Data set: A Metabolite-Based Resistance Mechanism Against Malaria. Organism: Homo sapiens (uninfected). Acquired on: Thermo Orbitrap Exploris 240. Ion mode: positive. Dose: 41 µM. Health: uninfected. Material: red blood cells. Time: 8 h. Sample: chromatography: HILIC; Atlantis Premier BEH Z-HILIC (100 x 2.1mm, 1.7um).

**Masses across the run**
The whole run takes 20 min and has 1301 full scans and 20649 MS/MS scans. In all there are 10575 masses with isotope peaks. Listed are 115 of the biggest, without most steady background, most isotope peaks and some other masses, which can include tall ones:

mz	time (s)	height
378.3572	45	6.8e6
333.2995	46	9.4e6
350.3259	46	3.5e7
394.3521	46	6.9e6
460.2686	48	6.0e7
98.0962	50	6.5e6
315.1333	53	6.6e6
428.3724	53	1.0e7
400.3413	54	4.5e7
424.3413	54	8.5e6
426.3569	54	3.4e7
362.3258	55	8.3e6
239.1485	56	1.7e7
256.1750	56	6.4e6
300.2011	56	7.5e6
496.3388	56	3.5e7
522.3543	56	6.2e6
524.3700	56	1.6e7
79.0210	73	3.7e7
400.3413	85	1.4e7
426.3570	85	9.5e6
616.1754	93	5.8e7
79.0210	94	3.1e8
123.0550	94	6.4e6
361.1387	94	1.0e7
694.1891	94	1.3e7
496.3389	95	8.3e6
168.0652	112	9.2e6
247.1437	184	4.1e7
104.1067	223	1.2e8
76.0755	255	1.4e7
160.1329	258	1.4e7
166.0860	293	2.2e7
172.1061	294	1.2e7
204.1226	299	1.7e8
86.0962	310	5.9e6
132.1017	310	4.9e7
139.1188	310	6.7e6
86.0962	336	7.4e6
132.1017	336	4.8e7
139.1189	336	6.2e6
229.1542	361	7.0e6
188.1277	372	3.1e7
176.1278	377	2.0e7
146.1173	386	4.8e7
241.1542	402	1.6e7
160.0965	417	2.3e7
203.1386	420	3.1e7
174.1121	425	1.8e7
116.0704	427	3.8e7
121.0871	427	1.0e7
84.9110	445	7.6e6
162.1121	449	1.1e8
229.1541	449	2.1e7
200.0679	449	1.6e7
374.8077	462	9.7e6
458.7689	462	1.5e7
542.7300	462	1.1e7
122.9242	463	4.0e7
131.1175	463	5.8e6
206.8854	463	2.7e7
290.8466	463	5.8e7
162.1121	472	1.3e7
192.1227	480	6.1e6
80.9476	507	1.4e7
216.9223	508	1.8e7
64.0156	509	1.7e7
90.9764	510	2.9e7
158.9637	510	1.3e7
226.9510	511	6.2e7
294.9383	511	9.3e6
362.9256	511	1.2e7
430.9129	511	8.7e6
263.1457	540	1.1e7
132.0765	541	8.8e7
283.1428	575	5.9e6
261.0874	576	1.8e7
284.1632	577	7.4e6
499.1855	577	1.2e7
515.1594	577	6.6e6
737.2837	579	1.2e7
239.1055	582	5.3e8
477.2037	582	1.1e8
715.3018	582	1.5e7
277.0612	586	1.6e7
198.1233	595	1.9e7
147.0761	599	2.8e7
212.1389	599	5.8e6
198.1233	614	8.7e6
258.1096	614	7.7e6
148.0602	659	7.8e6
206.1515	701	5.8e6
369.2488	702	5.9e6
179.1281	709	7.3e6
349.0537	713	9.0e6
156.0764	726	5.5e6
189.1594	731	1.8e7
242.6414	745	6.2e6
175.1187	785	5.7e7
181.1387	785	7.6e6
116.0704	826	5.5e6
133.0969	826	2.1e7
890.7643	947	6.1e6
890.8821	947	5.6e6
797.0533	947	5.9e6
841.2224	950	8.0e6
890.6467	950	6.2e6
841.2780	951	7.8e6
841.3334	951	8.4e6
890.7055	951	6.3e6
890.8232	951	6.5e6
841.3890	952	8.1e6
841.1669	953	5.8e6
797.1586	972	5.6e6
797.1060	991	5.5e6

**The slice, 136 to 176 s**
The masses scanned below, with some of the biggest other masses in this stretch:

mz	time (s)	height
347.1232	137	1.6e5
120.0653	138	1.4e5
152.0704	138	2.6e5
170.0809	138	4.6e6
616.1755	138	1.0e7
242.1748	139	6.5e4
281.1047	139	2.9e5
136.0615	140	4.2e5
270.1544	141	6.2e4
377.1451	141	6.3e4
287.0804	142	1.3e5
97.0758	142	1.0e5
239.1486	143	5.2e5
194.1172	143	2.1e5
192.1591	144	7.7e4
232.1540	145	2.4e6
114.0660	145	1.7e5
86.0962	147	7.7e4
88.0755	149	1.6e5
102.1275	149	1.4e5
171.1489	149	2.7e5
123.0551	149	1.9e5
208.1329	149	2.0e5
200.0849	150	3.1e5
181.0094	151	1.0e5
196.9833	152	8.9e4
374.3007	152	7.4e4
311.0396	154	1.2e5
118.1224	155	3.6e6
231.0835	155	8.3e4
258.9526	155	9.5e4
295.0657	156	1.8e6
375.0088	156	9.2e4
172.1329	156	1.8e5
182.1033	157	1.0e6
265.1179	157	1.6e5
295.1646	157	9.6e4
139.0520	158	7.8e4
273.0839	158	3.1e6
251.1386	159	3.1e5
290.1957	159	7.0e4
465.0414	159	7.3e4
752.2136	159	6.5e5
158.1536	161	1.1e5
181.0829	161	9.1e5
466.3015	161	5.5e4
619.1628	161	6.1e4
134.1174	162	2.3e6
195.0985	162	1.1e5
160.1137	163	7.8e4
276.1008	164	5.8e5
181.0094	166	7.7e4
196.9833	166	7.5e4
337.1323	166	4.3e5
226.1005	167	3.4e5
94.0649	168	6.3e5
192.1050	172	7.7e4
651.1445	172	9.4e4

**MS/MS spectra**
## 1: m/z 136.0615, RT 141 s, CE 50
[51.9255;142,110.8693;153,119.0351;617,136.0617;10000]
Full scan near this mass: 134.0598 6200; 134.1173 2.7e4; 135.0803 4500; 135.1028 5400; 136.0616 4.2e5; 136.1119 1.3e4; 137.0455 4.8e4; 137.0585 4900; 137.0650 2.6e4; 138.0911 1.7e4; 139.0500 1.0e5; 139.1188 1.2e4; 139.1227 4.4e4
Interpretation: The ion is C5H6N5+. Possibly formed in the source.
Assigned peaks:
- 119.0351 = C5H3N4+ (NH3 lost)
- 136.0617 = C5H6N5+ precursor

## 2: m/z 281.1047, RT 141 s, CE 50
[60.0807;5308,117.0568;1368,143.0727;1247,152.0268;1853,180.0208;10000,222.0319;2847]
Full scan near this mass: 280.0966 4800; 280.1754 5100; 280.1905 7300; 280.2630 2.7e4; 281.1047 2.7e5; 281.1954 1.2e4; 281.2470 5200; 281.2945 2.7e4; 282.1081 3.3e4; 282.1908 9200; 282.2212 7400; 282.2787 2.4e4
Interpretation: The ion is C14H18ClN2O2+.
Assigned peaks:
- 60.0807 = C3H10N+
- 117.0568 = C8H7N+•
- 143.0727 = C10H9N+•
- 152.0268 = C8H7ClN+ (C6H11NO2 lost)
- 180.0208 = C9H7ClNO+ (C5H11NO lost)
- 222.0319 = C11H9ClNO2+ (C3H9N lost)

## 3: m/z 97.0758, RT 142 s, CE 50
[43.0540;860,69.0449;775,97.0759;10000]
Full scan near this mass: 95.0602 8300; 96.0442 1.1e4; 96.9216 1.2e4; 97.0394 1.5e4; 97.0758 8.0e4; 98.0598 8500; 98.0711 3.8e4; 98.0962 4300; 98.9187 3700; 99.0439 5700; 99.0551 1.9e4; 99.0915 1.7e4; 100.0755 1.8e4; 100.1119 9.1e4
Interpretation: C5H9N2+; most likely C5H8N2 as [M+H]+. No structure assigned. A better scan would help confirm this.
Assigned peaks:
- 43.0540 = C3H7+ (C2H2N2 lost)
- 69.0449 = C3H5N2+ (C2H4 lost)
- 97.0759 = C5H9N2+ precursor
Possible structures for C5H8N2 [M+H]+ (probability):
- 1,2-Dimethylimidazole, Cc1nccn1C (8%)
- 2-ethenyl-2,3-dihydro-1H-imidazole, C=CC1NC=CN1 (4%)
- 1,2-diazabicyclo[3.2.0]hept-3-ene, C1=CC2CCN2N1 (4%)
- other (84%)

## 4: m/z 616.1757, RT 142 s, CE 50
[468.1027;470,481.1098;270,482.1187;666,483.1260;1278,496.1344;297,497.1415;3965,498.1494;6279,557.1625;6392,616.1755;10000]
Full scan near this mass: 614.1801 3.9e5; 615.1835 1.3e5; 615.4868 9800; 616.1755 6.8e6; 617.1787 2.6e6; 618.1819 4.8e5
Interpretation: Tentative formulas, best first: C28H30N3O13+ 0.34.

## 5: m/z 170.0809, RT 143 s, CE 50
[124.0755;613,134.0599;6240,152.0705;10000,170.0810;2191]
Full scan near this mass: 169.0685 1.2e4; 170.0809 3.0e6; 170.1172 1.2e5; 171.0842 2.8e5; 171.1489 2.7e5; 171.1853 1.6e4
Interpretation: pyridoxine, C8H11NO3, [M+H]+, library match (level 2). SMILES Cc1ncc(CO)c(CO)c1O.
Assigned peaks:
- 124.0755 = C7H10NO+ (CH2O2 lost)
- 134.0599 = C8H8NO+ (2 H2O lost)
- 152.0705 = C8H10NO2+ (H2O lost)
- 170.0810 = C8H12NO3+ precursor

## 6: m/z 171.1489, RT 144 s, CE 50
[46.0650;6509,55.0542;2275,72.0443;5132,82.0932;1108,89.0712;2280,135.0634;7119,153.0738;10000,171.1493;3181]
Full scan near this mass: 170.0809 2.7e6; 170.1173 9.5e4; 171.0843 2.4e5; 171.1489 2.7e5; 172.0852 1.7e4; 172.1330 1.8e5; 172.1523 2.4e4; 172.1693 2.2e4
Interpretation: The ion is C9H19N2O+. The spectrum may be mixed.

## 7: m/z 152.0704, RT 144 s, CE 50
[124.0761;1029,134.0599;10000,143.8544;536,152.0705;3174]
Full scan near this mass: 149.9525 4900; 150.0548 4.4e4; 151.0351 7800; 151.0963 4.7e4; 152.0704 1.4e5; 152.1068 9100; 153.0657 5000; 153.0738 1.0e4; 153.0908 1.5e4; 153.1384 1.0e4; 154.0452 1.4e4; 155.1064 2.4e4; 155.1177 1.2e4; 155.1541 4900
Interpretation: Elutes with scan 5, and the two masses fit one molecule, C8H11NO3, as [M+H]+ there and [M+H-H2O]+ here. That would make the ion C8H10NO2+.
Assigned peaks:
- 124.0761 = C7H10NO+ (CO lost)
- 134.0599 = C8H8NO+ (H2O lost)
- 152.0705 = C8H10NO2+ precursor

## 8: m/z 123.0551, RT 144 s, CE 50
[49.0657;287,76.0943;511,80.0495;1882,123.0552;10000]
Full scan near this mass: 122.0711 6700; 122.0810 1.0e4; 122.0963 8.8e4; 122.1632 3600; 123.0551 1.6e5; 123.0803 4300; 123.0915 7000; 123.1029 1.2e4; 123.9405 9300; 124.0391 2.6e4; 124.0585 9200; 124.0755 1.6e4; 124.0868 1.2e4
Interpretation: C6H7N2O+; most likely C6H6N2O as [M+H]+. No structure assigned.
Assigned peaks:
- 80.0495 = C5H6N+ (HNCO lost)
- 123.0552 = C6H7N2O+ precursor
Possible structures for C6H6N2O [M+H]+ (probability):
- Nicotinamide, NC(=O)c1cccnc1 (43%)
- Isonicotinamide, NC(=O)c1ccncc1 (11%)
- 4H-pyrrolo[1,2-e][1,2,5]oxadiazine, C1=NOc2cccn2C1 (6%)
- other (40%)

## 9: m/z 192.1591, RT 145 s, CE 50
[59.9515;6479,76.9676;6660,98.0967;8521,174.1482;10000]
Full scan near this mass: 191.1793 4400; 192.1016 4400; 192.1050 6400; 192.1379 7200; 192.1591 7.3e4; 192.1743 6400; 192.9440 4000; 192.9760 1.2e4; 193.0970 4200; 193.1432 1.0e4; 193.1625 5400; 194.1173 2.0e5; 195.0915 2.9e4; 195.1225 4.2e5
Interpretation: [M+H]+ of C9H21NO3; a weak lead is Triisopropanolamine, CC(O)CN(CC(C)O)CC(C)O or something close to it.
Assigned peaks:
- 98.0967 = C6H12N+
- 174.1482 = C9H20NO2+ (H2O lost)
Possible structures for C9H21NO3 [M+H]+ (probability):
- Triisopropanolamine, CC(O)CN(CC(C)O)CC(C)O (49%)
- other (51%)

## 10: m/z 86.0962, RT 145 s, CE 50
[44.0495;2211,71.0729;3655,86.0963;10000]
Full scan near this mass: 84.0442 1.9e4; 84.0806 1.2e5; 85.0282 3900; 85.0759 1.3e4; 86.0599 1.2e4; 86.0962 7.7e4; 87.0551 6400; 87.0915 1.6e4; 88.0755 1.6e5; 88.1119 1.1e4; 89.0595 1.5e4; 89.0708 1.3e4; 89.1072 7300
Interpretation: The ion is C5H12N+. A better scan would help confirm this.
Assigned peaks:
- 44.0495 = C2H6N+ (C3H6 lost)
- 86.0963 = C5H12N+ precursor
Possible structures for C5H11N [M+H]+ (probability):
- Piperidine, C1CCNCC1 (10%)
- other (90%)

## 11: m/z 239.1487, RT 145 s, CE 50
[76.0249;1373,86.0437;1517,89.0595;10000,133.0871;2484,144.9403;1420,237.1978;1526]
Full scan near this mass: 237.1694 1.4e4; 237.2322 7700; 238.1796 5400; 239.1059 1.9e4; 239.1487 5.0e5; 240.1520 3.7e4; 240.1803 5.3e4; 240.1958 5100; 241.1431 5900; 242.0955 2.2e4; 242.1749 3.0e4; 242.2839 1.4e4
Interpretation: Tentatively pentaethylene glycol, OCCOCCOCCOCCOCCO (C10H22O6, [M+H]+).
Assigned peaks:
- 89.0595 = C4H9O2+ (C6H14O4 lost)
Possible structures for C10H22O6 [M+H]+ (probability):
- pentaethylene glycol, OCCOCCOCCOCCOCCO (57%)
- other (43%)

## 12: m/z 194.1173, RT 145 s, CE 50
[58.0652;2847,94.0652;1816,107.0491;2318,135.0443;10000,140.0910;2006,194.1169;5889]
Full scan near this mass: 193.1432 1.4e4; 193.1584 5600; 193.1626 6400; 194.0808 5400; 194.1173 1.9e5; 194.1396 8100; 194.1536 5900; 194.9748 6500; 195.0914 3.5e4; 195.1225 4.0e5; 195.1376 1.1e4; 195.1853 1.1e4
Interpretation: Mass differences fit C3H9N to 135.0443. Fragments with one fitting formula: 107.0491 C7H7O+, 94.0652 C6H8N+, 58.0652 C3H8N+.

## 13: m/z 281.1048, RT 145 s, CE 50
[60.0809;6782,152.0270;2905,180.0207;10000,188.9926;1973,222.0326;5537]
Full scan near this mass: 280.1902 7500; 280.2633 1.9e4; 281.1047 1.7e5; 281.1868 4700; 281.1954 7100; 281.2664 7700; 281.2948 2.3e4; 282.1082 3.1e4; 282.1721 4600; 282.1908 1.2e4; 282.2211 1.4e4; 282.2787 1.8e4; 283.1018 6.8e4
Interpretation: C14H18ClN2O2+; most likely C14H18ClN2O2 as [M]+. No structure assigned.
Assigned peaks:
- 60.0809 = C3H10N+
- 180.0207 = C9H7ClNO+ (C5H11NO lost)
Possible structures for C14H18ClN2O2 [M]+ (probability):
- C[N+](C)(C)C(Cc1c[nH]c2ccc(Cl)cc12)C(=O)O (in silico) (7%)
- C[N+](C)(C)C(Cc1c[nH]c2c(Cl)cccc12)C(=O)O (in silico) (5%)
- other (88%)

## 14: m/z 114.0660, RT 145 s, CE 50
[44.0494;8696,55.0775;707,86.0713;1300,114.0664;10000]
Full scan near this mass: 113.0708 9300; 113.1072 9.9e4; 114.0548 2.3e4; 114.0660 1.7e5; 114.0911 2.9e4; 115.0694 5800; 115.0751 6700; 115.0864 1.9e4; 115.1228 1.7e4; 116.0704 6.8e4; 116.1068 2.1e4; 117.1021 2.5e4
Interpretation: C4H8N3O+; most likely C4H7N3O as [M+H]+. No structure assigned.
Assigned peaks:
- 44.0494 = C2H6N+ (C2H2N2O lost)
- 86.0713 = C3H8N3+ (CO lost)
- 114.0664 = C4H8N3O+ precursor
Possible structures for C4H7N3O [M+H]+ (probability):
- Creatinine, CN1CC(=O)NC1=N (37%)
- other (63%)

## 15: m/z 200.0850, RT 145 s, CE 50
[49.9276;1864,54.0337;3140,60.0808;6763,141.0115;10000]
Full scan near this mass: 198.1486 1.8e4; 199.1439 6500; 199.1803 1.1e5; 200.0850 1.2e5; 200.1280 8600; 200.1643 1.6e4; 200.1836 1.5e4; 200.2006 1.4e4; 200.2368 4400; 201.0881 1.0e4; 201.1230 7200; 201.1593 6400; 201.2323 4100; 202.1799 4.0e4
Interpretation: Best ion formula, uncertain: C8H14N3OS+.
Assigned peaks:
- 54.0337 = C3H4N+ (C5H10N2OS lost)
- 60.0808 = C3H10N+ (C5H4N2OS lost)
- 141.0115 = C5H5N2OS+ (C3H9N lost)

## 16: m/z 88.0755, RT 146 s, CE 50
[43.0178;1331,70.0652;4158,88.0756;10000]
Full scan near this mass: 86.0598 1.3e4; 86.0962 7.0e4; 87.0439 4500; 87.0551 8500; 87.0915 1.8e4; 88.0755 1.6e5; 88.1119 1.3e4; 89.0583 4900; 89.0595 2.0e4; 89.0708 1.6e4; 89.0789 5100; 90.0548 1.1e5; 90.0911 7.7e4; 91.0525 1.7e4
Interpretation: C4H10NO+; most likely C4H9NO as [M+H]+. No structure assigned.
Assigned peaks:
- 43.0178 = C2H3O+ (C2H7N lost)
- 70.0652 = C4H8N+ (H2O lost)
- 88.0756 = C4H10NO+ precursor
Possible structures for C4H9NO [M+H]+ (probability):
- Dimethylacetamide, CC(=O)N(C)C (24%)
- 3-aminobutan-2-one, CC(=O)C(C)N (7%)
- pyrrolidin-3-ol, OC1CCNC1 (4%)
- 2-(1-Aziridinyl)ethanol, OCCN1CC1 (3%)
- other (62%)

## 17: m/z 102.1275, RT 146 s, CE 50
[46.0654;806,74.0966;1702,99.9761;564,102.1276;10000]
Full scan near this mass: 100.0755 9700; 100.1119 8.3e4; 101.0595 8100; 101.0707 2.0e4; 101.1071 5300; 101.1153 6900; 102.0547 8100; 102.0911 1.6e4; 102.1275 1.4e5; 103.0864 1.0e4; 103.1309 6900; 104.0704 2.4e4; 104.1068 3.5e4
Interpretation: C6H16N+; most likely C6H15N as [M+H]+. No structure assigned. Class: Organonitrogen compounds.
Assigned peaks:
- 46.0654 = C2H8N+ (C4H8 lost)
- 74.0966 = C4H12N+ (C2H4 lost)
- 102.1276 = C6H16N+ precursor
Possible structures for C6H15N [M+H]+ (probability):
- Triethylamine, CCN(CC)CC (48%)
- hexylamine, CCCCCCN (7%)
- other (45%)

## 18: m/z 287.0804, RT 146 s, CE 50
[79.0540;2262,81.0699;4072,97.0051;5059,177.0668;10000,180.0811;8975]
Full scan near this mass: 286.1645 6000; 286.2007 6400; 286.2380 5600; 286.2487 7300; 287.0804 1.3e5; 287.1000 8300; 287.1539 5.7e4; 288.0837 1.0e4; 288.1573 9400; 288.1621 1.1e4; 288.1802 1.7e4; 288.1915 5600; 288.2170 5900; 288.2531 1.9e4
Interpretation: C9H21O6P2+; most likely C9H20O6P2 as [M+H]+. No structure assigned.
Assigned peaks:
- 79.0540 = C6H7+
- 81.0699 = C6H9+
- 97.0051 = CH6O3P+ (C8H15O3P lost)
- 177.0668 = C7H14O3P+ (C2H7O3P lost)
Possible structures for C9H20O6P2 [M+H]+ (probability):
- CCC1(COP(C)(=O)OC)COP(C)(=O)OC1 (40%)
- other (60%)

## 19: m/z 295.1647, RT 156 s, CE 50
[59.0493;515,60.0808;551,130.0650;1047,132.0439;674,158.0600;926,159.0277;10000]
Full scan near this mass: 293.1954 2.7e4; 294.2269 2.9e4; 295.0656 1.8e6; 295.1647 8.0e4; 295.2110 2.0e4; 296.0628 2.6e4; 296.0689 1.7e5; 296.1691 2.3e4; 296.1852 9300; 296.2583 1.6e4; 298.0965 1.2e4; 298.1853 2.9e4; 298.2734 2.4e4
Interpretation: Fragments with one fitting formula: 132.0439 C8H6NO+, 130.0650 C9H8N+, 60.0808 C3H10N+, 59.0493 C3H7O+. The spectrum may be mixed.

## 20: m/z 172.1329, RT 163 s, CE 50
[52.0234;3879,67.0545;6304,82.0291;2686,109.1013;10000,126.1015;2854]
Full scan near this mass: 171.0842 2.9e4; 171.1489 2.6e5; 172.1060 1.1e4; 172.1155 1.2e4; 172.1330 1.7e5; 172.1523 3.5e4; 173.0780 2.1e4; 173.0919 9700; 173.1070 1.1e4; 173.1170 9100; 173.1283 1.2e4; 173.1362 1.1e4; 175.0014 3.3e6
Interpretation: The ion is C9H18NO2+.
Assigned peaks:
- 67.0545 = C5H7+ (C4H11NO2 lost)
- 82.0291 = C4H4NO+
- 109.1013 = C8H13+ (CH5NO2 lost)
Possible structures for C9H17NO2 [M+H]+ (probability):
- 1-Amino-4-ethylcyclohexanecarboxylic acid, CCC1CCC(N)(C(=O)O)CC1 (29%)
- other (71%)

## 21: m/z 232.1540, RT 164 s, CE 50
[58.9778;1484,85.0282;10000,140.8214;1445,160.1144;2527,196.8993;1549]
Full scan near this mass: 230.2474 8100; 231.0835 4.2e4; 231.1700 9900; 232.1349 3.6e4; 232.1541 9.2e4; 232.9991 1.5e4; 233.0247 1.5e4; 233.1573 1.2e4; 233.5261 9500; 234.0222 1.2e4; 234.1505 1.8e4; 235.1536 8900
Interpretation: The ion is C11H22NO4+.
Assigned peaks:
- 85.0282 = C4H5O2+ (C7H17NO2 lost)

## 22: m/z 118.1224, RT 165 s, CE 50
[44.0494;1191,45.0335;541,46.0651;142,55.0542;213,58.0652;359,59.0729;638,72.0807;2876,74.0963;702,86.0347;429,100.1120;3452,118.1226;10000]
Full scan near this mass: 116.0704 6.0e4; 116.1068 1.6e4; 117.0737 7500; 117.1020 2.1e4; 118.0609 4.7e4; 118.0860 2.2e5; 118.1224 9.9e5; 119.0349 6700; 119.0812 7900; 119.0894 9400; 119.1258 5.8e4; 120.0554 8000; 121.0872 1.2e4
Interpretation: C6H15NO, seen as [M+H]+. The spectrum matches N,N-Diethylethanolamine, CCN(CC)CCO (MSI level 2).
Assigned peaks:
- 44.0494 = C2H6N+ (C4H10O lost)
- 45.0335 = C2H5O+ (C4H11N lost)
- 72.0807 = C4H10N+ (C2H6O lost)
- 74.0963 = C4H12N+ (C2H4O lost)
- 100.1120 = C6H14N+ (H2O lost)
- 118.1226 = C6H16NO+ precursor

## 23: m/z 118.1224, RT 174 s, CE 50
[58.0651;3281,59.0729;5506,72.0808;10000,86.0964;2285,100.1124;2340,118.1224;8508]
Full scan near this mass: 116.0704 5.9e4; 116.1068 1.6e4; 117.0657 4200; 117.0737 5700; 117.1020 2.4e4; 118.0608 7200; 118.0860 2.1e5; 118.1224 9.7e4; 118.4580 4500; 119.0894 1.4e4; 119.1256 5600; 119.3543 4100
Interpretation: The ion is C6H16NO+. Class: Organonitrogen compounds.
Assigned peaks:
- 58.0651 = C3H8N+ (C3H8O lost)
- 72.0808 = C4H10N+ (C2H6O lost)
- 86.0964 = C5H12N+ (CH4O lost)
- 100.1124 = C6H14N+ (H2O lost)
- 118.1224 = C6H16NO+ precursor
Possible structures for C6H16NO [M]+ (probability):
- 2-methylcholine, CC(O)C[N+](C)(C)C (10%)
- other (90%)

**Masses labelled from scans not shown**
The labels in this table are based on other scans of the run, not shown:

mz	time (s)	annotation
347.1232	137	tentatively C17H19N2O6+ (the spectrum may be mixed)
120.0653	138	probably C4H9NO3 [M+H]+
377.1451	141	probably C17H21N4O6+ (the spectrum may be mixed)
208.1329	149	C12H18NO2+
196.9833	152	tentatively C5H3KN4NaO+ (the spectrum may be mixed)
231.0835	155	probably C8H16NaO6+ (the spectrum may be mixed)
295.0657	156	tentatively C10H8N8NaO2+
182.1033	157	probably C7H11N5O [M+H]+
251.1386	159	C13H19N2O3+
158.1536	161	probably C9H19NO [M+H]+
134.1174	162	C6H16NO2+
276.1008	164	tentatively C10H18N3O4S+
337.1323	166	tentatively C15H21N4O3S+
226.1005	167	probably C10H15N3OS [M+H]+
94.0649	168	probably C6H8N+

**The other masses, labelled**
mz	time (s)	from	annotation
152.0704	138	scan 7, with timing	probably [M+H-H2O]+ of the molecule that gives 170.0809 (putatively pyridoxine)
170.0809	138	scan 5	putatively pyridoxine, C8H11NO3 [M+H]+
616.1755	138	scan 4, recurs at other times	unassigned (perhaps background, or a peak's tail)
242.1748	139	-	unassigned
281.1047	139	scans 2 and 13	probably C14H18ClN2O2 [M]+
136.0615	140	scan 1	C5H6N5+
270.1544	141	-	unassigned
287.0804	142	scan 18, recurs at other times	probably C9H20O6P2 [M+H]+ (perhaps background, or a peak's tail)
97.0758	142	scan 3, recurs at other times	probably C5H8N2 [M+H]+ (perhaps background, or a peak's tail)
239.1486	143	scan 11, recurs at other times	tentatively pentaethylene glycol, C10H22O6 [M+H]+, usually a lab contaminant (perhaps background, or a peak's tail)
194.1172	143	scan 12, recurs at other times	unassigned (perhaps background, or a peak's tail)
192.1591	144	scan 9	tentatively Triisopropanolamine or an isomer, C9H21NO3 [M+H]+, usually a lab contaminant
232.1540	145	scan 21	C11H22NO4+
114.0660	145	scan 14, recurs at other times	probably C4H7N3O [M+H]+ (perhaps background, or a peak's tail)
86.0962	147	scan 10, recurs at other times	probably C5H12N+ (perhaps background, or a peak's tail)
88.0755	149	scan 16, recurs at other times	probably C4H9NO [M+H]+ (perhaps background, or a peak's tail)
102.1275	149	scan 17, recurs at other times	probably C6H15N [M+H]+ (perhaps background, or a peak's tail)
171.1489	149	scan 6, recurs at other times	probably C9H19N2O+ (the spectrum may be mixed) (perhaps background, or a peak's tail)
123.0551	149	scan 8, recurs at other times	probably C6H6N2O [M+H]+ (perhaps background, or a peak's tail)
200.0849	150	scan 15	tentatively C8H14N3OS+
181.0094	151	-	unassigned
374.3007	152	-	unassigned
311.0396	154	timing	probably [M+K]+ of the molecule that gives 295.0657 (tentatively C10H8N8O2)
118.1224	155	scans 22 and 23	putatively N,N-Diethylethanolamine, C6H15NO [M+H]+, usually a lab contaminant
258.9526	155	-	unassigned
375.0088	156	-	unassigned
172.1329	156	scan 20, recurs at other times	C9H18NO2+ (perhaps background, or a peak's tail)
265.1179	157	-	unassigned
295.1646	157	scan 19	unassigned
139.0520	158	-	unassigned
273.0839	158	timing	probably [M+H]+ of the molecule that gives 295.0657 (tentatively C10H8N8O2)
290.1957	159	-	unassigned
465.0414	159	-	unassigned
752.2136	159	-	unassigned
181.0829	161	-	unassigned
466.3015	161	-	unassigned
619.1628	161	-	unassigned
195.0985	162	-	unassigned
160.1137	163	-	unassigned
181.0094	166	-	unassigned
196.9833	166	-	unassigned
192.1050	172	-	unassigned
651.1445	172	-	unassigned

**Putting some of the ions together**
- At 138 s, 2 masses probably come from one molecule, putatively pyridoxine (C8H11NO3): 170.0809 [M+H]+ and 152.0704 [M+H-H2O]+.
- At 156 s, 3 masses probably come from one molecule, C10H8N8O2: 295.0657 [M+Na]+, 273.0839 [M+H]+ and 311.0396 [M+K]+.